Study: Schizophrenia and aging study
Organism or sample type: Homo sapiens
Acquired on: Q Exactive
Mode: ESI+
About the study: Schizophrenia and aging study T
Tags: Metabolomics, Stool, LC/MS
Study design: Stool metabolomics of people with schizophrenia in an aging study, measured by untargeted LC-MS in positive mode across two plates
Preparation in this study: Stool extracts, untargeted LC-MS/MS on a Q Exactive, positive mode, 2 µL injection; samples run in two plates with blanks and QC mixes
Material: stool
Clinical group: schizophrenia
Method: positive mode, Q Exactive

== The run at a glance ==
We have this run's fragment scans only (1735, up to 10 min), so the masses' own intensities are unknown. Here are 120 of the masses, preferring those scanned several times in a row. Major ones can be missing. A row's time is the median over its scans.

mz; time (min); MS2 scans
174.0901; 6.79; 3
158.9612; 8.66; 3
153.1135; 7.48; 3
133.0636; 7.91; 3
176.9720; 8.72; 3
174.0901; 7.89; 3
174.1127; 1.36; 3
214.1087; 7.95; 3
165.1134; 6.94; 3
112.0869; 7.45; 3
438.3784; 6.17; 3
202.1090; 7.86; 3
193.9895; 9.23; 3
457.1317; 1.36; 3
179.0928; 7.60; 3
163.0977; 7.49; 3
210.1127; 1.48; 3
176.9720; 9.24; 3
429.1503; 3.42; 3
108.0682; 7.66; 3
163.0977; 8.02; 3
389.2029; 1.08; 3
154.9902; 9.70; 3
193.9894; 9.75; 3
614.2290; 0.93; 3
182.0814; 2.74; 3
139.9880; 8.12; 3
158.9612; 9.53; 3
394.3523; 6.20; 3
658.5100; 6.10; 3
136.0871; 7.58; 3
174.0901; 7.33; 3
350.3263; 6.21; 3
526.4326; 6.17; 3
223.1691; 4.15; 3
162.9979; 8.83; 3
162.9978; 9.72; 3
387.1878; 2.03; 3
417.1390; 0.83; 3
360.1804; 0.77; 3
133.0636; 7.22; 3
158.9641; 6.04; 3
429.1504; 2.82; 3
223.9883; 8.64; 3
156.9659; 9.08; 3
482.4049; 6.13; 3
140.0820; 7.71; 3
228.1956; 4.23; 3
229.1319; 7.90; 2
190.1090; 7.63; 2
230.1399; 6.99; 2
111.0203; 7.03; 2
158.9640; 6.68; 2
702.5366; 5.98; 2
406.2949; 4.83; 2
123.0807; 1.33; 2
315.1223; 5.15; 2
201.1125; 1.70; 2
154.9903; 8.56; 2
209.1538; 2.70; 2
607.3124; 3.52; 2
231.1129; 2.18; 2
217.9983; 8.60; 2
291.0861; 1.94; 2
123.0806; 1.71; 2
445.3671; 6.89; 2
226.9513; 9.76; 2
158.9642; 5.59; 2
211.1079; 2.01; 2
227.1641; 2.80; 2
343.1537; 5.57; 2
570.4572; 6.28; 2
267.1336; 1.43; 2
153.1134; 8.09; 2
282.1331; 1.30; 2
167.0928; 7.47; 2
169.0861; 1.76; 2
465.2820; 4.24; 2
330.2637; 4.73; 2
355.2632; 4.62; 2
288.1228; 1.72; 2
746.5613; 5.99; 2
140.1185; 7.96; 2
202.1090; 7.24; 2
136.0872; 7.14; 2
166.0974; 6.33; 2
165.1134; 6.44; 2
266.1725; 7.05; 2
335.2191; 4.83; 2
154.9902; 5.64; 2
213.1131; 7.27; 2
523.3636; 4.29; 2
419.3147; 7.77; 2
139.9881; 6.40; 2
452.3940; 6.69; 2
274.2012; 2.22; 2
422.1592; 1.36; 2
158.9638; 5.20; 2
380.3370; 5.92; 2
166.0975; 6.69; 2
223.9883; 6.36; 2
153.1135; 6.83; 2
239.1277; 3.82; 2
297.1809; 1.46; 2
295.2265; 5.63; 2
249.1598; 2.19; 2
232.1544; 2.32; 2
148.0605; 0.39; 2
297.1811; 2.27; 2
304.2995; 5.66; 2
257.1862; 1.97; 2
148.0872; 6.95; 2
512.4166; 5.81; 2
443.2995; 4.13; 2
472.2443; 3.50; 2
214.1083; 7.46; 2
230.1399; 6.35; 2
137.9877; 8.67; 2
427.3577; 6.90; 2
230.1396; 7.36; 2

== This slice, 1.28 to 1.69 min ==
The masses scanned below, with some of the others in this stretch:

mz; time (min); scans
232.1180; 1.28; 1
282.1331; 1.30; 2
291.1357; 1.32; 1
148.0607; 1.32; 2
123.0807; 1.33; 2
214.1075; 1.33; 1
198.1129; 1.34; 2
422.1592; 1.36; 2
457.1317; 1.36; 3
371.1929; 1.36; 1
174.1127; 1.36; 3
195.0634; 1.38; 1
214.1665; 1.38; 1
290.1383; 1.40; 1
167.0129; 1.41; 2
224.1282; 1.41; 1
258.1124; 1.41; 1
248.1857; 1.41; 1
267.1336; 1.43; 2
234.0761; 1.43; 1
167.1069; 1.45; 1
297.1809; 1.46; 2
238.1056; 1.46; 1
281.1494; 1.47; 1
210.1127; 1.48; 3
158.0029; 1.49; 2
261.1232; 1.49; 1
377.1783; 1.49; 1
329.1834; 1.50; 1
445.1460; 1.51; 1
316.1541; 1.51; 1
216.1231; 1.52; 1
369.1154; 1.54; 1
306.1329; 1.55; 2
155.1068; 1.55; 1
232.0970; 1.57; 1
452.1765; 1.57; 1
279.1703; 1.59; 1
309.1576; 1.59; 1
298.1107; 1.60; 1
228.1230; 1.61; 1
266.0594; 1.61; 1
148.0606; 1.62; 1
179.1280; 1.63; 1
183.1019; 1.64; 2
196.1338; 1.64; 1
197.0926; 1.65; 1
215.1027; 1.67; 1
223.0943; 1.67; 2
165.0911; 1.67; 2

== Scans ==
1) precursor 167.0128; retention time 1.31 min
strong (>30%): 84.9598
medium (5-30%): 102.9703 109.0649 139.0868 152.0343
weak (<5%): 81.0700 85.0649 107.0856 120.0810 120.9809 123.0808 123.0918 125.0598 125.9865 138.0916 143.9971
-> Reads as inorganic or metal-containing ion.

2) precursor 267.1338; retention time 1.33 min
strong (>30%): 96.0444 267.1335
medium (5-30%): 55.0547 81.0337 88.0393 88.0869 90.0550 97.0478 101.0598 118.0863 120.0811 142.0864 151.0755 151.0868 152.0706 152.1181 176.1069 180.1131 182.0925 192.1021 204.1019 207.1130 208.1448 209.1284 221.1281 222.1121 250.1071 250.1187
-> Ion formula probably C13H19N2O4+.
Fragment ions: 267.1335 C13H19N2O4+ precursor; 250.1071 C13H16NO4+; 222.1121 C12H16NO3+; 221.1281 C12H17N2O2+; 209.1284 C11H17N2O2+; 207.1130 C11H15N2O2+; 204.1019 C12H14NO2+; 192.1021 C11H14NO2+; 176.1069 C11H14NO+; 152.0706 C8H10NO2+; 151.0868 C8H11N2O+; 151.0755 C9H11O2+; 142.0864 C7H12NO2+; 120.0811 C8H10N+; 118.0863 C5H12NO2+; 101.0598 C5H9O2+; 96.0444 C5H6NO+; 90.0550 C3H8NO2+; 88.0393 C3H6NO2+; 81.0337 C5H5O+; 55.0547 C4H7+

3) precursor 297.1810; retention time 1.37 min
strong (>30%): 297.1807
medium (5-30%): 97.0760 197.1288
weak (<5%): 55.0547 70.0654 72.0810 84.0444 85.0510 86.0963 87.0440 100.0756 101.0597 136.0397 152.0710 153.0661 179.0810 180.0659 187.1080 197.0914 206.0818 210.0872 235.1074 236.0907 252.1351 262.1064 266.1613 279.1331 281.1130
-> Ion formula probably C15H25N2O4+.
Fragment ions: 297.1807 C15H25N2O4+ precursor; 252.1351 C14H20O4+•; 235.1074 C12H15N2O3+; 197.1288 C10H17N2O2+; 197.0914 C9H13N2O3+; 187.1080 C8H15N2O3+; 180.0659 C9H10NO3+; 179.0810 C9H11N2O2+; 153.0661 C7H9N2O2+; 152.0710 C8H10NO2+; 136.0397 C7H6NO2+; 101.0597 C5H9O2+; 100.0756 C5H10NO+; 97.0760 C5H9N2+; 87.0440 C4H7O2+; 86.0963 C5H12N+; 84.0444 C4H6NO+; 72.0810 C4H10N+; 70.0654 C4H8N+; 55.0547 C4H7+

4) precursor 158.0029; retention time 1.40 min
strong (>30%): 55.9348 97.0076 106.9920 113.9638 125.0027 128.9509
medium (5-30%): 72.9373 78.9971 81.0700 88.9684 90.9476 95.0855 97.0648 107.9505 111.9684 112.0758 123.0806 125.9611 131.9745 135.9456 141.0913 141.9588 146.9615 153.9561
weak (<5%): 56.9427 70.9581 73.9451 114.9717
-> Likely iron adduct ion: FeC5H10O2+.

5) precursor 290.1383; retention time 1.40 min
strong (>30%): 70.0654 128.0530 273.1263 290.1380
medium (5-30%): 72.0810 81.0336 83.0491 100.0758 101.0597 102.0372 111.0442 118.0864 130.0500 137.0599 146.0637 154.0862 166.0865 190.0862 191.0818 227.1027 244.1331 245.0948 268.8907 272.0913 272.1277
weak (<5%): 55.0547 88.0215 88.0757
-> Ion formula probably C16H20NO4+.
Fragment ions: 290.1380 C16H20NO4+ precursor; 272.1277 C16H18NO3+; 244.1331 C15H18NO2+; 190.0862 C11H12NO2+; 166.0865 C9H12NO2+; 154.0862 C8H12NO2+; 137.0599 C8H9O2+; 130.0500 C5H8NO3+; 118.0864 C5H12NO2+; 111.0442 C6H7O2+; 101.0597 C5H9O2+; 100.0758 C5H10NO+; 88.0757 C4H10NO+; 83.0491 C5H7O+; 81.0336 C5H5O+; 72.0810 C4H10N+; 70.0654 C4H8N+; 55.0547 C4H7+

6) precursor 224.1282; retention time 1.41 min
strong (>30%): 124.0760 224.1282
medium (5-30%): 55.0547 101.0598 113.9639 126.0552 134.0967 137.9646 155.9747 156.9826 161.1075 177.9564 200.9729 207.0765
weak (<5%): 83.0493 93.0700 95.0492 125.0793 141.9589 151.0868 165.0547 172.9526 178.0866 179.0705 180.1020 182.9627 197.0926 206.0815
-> The ion is C12H18NO3+.
Fragment ions: 224.1282 C12H18NO3+ precursor; 180.1020 C10H14NO2+; 179.0705 C10H11O3+; 178.0866 C10H12NO2+; 165.0547 C9H9O3+; 134.0967 C9H12N+; 126.0552 C6H8NO2+; 124.0760 C7H10NO+; 101.0598 C5H9O2+; 95.0492 C6H7O+; 93.0700 C7H9+; 83.0493 C5H7O+; 55.0547 C4H7+

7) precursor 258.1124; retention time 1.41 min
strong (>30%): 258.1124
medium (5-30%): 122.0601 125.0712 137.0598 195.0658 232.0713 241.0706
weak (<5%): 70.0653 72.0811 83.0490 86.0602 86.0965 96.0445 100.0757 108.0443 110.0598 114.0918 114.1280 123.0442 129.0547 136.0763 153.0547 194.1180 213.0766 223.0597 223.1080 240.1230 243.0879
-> Ion formula probably C15H16NO3+.
Fragment ions: 258.1124 C15H16NO3+ precursor; 153.0547 C8H9O3+; 137.0598 C8H9O2+; 136.0763 C8H10NO+; 129.0547 C6H9O3+; 123.0442 C7H7O2+; 122.0601 C7H8NO+; 110.0598 C6H8NO+; 108.0443 C6H6NO+; 100.0757 C5H10NO+; 96.0445 C5H6NO+; 86.0602 C4H8NO+; 83.0490 C5H7O+; 72.0811 C4H10N+; 70.0653 C4H8N+

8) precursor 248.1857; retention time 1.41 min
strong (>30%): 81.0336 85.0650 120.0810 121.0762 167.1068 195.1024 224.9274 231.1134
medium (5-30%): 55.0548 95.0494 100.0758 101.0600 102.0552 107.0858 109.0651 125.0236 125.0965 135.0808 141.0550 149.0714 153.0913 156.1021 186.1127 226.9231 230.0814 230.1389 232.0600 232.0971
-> Likely formula C12H25NO4 ([M+H]+, ion C12H26NO4+). A better scan would help confirm this.
Fragment ions: 186.1127 C9H16NO3+; 167.1068 C10H15O2+; 153.0913 C9H13O2+; 135.0808 C9H11O+; 125.0965 C8H13O+; 120.0810 C8H10N+; 109.0651 C7H9O+; 107.0858 C8H11+; 102.0552 C4H8NO2+; 101.0600 C5H9O2+; 100.0758 C5H10NO+; 95.0494 C6H7O+; 85.0650 C5H9O+; 81.0336 C5H5O+; 55.0548 C4H7+

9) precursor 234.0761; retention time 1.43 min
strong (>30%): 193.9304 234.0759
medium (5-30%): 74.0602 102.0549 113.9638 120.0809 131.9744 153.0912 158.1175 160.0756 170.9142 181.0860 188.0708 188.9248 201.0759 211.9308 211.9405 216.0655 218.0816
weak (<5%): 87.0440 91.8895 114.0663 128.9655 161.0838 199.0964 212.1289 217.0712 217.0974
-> The ion is C12H12NO4+. A better scan would help confirm this.

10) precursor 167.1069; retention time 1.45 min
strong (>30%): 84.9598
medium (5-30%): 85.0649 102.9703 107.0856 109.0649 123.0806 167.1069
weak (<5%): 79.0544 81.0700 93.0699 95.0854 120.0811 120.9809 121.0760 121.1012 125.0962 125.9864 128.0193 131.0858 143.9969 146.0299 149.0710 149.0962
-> Likely formula C10H14O2 ([M+H]+, ion C10H15O2+). Much of the strong signal is not assigned to this ion.

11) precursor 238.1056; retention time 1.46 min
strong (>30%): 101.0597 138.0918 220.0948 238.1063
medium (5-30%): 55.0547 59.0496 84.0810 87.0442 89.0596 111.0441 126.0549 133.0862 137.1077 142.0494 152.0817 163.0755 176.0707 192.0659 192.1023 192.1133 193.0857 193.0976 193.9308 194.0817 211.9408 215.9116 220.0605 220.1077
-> [M+Na]+ of C10H17NO4; best candidate, uncertain: 3-methyl-2-(4-oxopentanoylamino)butanoic acid, CC(=O)CCC(=O)NC(C(=O)O)C(C)C. Another ion of the same compound would help confirm this.
Fragment ions: 238.1063 C10H17NNaO4+ precursor; 220.0948 C10H15NNaO3+; 163.0755 C10H11O2+; 142.0494 C6H8NO3+; 138.0918 C8H12NO+; 133.0862 C6H13O3+; 126.0549 C6H8NO2+; 111.0441 C6H7O2+; 101.0597 C5H9O2+; 89.0596 C4H9O2+; 87.0442 C4H7O2+; 84.0810 C5H10N+; 59.0496 C3H7O+; 55.0547 C4H7+

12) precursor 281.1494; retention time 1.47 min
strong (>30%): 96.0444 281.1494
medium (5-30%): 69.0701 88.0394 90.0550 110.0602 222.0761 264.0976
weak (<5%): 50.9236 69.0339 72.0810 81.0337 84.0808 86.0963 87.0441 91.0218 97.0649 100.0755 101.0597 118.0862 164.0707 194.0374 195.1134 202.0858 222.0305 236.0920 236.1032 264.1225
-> Likely formula C14H20N2O4 ([M+H]+, ion C14H21N2O4+).
Fragment ions: 281.1494 C14H21N2O4+ precursor; 264.1225 C14H18NO4+; 236.0920 C12H14NO4+; 222.0761 C11H12NO4+; 202.0858 C12H12NO2+; 195.1134 C10H15N2O2+; 164.0707 C9H10NO2+; 118.0862 C5H12NO2+; 110.0602 C6H8NO+; 101.0597 C5H9O2+; 100.0755 C5H10NO+; 97.0649 C6H9O+; 96.0444 C5H6NO+; 90.0550 C3H8NO2+; 88.0394 C3H6NO2+; 87.0441 C4H7O2+; 86.0963 C5H12N+; 84.0808 C5H10N+; 81.0337 C5H5O+; 72.0810 C4H10N+; 69.0701 C5H9+; 69.0339 C4H5O+

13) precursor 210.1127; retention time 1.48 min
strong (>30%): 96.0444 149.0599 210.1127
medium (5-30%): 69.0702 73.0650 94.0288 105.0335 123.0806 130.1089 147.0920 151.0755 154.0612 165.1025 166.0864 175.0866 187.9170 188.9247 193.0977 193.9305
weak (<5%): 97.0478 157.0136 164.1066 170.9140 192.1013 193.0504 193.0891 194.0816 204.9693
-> The ion is C11H16NO3+.
Fragment ions: 210.1127 C11H16NO3+ precursor; 194.0816 C10H12NO3+; 192.1013 C11H14NO2+; 166.0864 C9H12NO2+; 164.1066 C10H14NO+; 151.0755 C9H11O2+; 149.0599 C9H9O2+; 123.0806 C8H11O+; 105.0335 C7H5O+; 96.0444 C5H6NO+; 94.0288 C5H4NO+; 73.0650 C4H9O+; 69.0702 C5H9+

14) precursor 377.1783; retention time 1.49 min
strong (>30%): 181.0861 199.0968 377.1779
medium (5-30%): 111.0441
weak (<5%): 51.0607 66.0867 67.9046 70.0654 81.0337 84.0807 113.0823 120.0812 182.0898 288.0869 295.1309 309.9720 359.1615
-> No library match. No confident formula. Low-mass fragments fit 120.0812 C8H10N+, 113.0823 C4H9N4+, 111.0441 C6H7O2+, 84.0807 C5H10N+, 81.0337 C5H5O+, 70.0654 C4H8N+.

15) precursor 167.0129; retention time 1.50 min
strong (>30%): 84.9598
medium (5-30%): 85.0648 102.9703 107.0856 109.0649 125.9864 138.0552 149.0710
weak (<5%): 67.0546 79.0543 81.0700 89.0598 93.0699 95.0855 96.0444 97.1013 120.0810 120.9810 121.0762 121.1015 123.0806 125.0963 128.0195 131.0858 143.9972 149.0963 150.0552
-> Likely calcium adduct ion: CaC5H7N2O2+.

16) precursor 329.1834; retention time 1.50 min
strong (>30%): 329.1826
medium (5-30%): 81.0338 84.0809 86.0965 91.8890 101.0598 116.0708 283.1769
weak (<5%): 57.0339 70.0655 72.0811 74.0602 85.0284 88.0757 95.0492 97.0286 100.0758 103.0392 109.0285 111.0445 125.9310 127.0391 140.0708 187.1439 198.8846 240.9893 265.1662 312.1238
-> Ion formula probably C17H26N2NaO3+.
Fragment ions: 329.1826 C17H26N2NaO3+ precursor; 283.1769 C16H24N2NaO+; 187.1439 C9H19N2O2+; 140.0708 C7H10NO2+; 127.0391 C6H7O3+; 116.0708 C5H10NO2+; 111.0445 C6H7O2+; 109.0285 C6H5O2+; 103.0392 C4H7O3+; 101.0598 C5H9O2+; 100.0758 C5H10NO+; 97.0286 C5H5O2+; 95.0492 C6H7O+; 88.0757 C4H10NO+; 86.0965 C5H12N+; 85.0284 C4H5O2+; 84.0809 C5H10N+; 81.0338 C5H5O+; 74.0602 C3H8NO+; 72.0811 C4H10N+; 70.0655 C4H8N+; 57.0339 C3H5O+

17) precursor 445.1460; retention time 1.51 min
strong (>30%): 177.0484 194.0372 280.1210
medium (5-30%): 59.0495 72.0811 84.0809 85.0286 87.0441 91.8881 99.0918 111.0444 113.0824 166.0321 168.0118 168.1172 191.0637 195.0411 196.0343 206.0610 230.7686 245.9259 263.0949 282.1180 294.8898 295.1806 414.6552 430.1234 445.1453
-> [M+H]+ of C22H25ClN4O2S; a weak lead is CS(=O)c1ccccc1C(=N)N1CCN(CCc2cc3c(cc2Cl)NC(=O)C3)CC1 or something close to it.
Fragment ions: 445.1453 C22H26ClN4O2S+ precursor; 295.1806 C19H23N2O+; 280.1210 C14H19ClN3O+; 263.0949 C14H16ClN2O+; 206.0610 C14H8NO+; 196.0343 C13H8S+•; 194.0372 C10H9ClNO+; 191.0637 C10H11N2S+; 177.0484 C9H9N2S+; 168.0118 C7H6NO2S+; 166.0321 C8H8NOS+; 113.0824 C4H9N4+; 111.0444 C6H7O2+; 99.0918 C5H11N2+; 87.0441 C4H7O2+; 85.0286 C4H5O2+; 84.0809 C5H10N+; 72.0811 C4H10N+; 59.0495 C3H7O+
Structure candidates for C22H25ClN4O2S [M+H]+, most likely first: CS(=O)c1ccccc1C(=N)N1CCN(CCc2cc3c(cc2Cl)NC(=O)C3)CC1: 0.36; not listed: 0.64

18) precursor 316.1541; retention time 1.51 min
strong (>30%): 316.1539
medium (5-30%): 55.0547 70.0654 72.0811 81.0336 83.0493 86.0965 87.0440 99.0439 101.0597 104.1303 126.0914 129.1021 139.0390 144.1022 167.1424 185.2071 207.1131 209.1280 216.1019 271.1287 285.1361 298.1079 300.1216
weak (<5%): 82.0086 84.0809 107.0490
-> Likely formula C18H21NO4 ([M+H]+, ion C18H22NO4+).
Fragment ions: 316.1539 C18H22NO4+ precursor; 285.1361 C17H19NO3+•; 216.1019 C13H14NO2+; 144.1022 C7H14NO2+; 139.0390 C7H7O3+; 126.0914 C7H12NO+; 107.0490 C7H7O+; 101.0597 C5H9O2+; 99.0439 C5H7O2+; 87.0440 C4H7O2+; 86.0965 C5H12N+; 84.0809 C5H10N+; 83.0493 C5H7O+; 81.0336 C5H5O+; 72.0811 C4H10N+; 70.0654 C4H8N+; 55.0547 C4H7+

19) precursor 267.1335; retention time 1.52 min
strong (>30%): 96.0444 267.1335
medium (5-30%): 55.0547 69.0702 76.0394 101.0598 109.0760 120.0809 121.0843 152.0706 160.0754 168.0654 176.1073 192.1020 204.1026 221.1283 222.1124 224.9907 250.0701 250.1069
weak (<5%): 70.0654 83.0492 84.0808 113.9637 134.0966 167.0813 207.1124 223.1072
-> Likely formula C13H18N2O4 ([M+H]+, ion C13H19N2O4+).
Fragment ions: 267.1335 C13H19N2O4+ precursor; 250.1069 C13H16NO4+; 223.1072 C11H15N2O3+; 222.1124 C12H16NO3+; 221.1283 C12H17N2O2+; 207.1124 C11H15N2O2+; 204.1026 C12H14NO2+; 192.1020 C11H14NO2+; 176.1073 C11H14NO+; 168.0654 C8H10NO3+; 167.0813 C8H11N2O2+; 160.0754 C10H10NO+; 152.0706 C8H10NO2+; 134.0966 C9H12N+; 120.0809 C8H10N+; 109.0760 C6H9N2+; 101.0598 C5H9O2+; 96.0444 C5H6NO+; 84.0808 C5H10N+; 83.0492 C5H7O+; 76.0394 C2H6NO2+; 70.0654 C4H8N+; 69.0702 C5H9+; 55.0547 C4H7+

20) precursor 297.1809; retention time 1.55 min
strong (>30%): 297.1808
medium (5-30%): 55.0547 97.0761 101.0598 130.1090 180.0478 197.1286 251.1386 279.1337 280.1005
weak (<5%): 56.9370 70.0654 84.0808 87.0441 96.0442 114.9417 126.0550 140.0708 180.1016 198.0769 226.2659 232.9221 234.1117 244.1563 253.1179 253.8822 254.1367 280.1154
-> The ion is C15H25N2O4+. A better scan would help confirm this.
Fragment ions: 297.1808 C15H25N2O4+ precursor; 253.1179 C12H17N2O4+; 251.1386 C13H19N2O3+; 244.1563 C15H20N2O+•; 234.1117 C13H16NO3+; 198.0769 C9H12NO4+; 197.1286 C10H17N2O2+; 180.1016 C10H14NO2+; 140.0708 C7H10NO2+; 126.0550 C6H8NO2+; 101.0598 C5H9O2+; 97.0761 C5H9N2+; 96.0442 C5H6NO+; 87.0441 C4H7O2+; 84.0808 C5H10N+; 70.0654 C4H8N+; 55.0547 C4H7+

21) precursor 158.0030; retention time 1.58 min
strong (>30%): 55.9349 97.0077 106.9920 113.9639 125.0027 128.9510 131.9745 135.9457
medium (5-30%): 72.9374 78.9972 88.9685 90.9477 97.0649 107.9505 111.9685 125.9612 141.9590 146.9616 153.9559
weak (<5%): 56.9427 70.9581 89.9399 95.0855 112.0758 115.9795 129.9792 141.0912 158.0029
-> Likely iron adduct ion: FeC5H10O2+.

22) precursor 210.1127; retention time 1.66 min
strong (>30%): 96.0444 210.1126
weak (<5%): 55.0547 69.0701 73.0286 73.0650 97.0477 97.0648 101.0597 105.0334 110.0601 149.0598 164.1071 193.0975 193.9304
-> Ion formula probably C11H16NO3+.
Fragment ions: 210.1126 C11H16NO3+ precursor; 149.0598 C9H9O2+; 110.0601 C6H8NO+; 96.0444 C5H6NO+; 73.0650 C4H9O+; 73.0286 C3H5O2+; 69.0701 C5H9+

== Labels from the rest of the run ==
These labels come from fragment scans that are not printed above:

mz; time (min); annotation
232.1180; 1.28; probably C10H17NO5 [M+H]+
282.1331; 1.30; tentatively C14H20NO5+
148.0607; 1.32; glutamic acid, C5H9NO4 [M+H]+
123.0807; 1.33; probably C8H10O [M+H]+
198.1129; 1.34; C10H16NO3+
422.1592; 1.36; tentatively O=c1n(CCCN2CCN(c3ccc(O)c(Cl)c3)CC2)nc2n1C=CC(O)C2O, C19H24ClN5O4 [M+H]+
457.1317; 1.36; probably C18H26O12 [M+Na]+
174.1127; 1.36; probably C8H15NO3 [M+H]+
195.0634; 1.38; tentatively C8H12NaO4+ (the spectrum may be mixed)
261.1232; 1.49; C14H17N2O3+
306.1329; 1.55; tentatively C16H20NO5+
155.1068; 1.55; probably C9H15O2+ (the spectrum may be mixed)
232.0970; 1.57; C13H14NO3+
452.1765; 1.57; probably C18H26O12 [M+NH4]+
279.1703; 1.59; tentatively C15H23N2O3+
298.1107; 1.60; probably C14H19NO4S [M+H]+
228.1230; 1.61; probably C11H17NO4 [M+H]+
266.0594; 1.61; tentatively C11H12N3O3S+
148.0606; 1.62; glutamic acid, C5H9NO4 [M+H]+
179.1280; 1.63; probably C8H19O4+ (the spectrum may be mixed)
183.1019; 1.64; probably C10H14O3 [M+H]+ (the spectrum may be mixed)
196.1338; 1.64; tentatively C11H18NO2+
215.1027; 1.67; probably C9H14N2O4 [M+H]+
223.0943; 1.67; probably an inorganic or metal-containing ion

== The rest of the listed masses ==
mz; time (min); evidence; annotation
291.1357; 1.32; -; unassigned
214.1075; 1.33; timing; probably [M+H-H2O]+ of the molecule that gives 232.1180 (C10H17NO5)
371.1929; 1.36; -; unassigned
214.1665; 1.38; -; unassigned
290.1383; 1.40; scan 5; tentatively C16H20NO4+
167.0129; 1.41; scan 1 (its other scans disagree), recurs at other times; probably an inorganic or metal-containing ion (perhaps background, or a peak's tail)
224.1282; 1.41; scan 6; C12H18NO3+
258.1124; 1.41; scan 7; tentatively C15H16NO3+
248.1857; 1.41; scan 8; probably C12H25NO4 [M+H]+
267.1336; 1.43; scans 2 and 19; probably C13H18N2O4 [M+H]+
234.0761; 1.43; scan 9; probably C12H12NO4+
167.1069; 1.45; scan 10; probably C10H14O2 [M+H]+ (the spectrum may be mixed)
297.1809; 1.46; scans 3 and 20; tentatively C15H25N2O4+
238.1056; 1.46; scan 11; tentatively 3-methyl-2-(4-oxopentanoylamino)butanoic acid, C10H17NO4 [M+Na]+
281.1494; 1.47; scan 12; probably C14H20N2O4 [M+H]+
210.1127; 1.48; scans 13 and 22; C11H16NO3+
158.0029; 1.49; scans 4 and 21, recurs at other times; probably an iron adduct ion (perhaps background, or a peak's tail)
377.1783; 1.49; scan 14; unassigned
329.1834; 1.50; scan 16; tentatively C17H26N2NaO3+
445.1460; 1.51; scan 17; tentatively CS(=O)c1ccccc1C(=N)N1CCN(CCc2cc3c(cc2Cl)NC(=O)C3)CC1 or an isomer, C22H25ClN4O2S [M+H]+
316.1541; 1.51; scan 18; probably C18H21NO4 [M+H]+
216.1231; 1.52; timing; probably [M+H]+ of the molecule that gives 238.1056 (C10H17NO4)
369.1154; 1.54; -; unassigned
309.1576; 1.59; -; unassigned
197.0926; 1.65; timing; probably [M+H-H2O]+ of the molecule that gives 215.1027 (C9H14N2O4)
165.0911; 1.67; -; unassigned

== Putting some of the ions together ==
- At 1.28 min, 2 masses probably come from one molecule, C10H17NO5: 232.1180 [M+H]+ and 214.1075 [M+H-H2O]+.
- At 1.46 min, 2 masses probably come from one molecule, tentatively 3-methyl-2-(4-oxopentanoylamino)butanoic acid (C10H17NO4): 238.1056 [M+Na]+ and 216.1231 [M+H]+.
- At 1.67 min, 2 masses probably come from one molecule, C9H14N2O4: 215.1027 [M+H]+ and 197.0926 [M+H-H2O]+.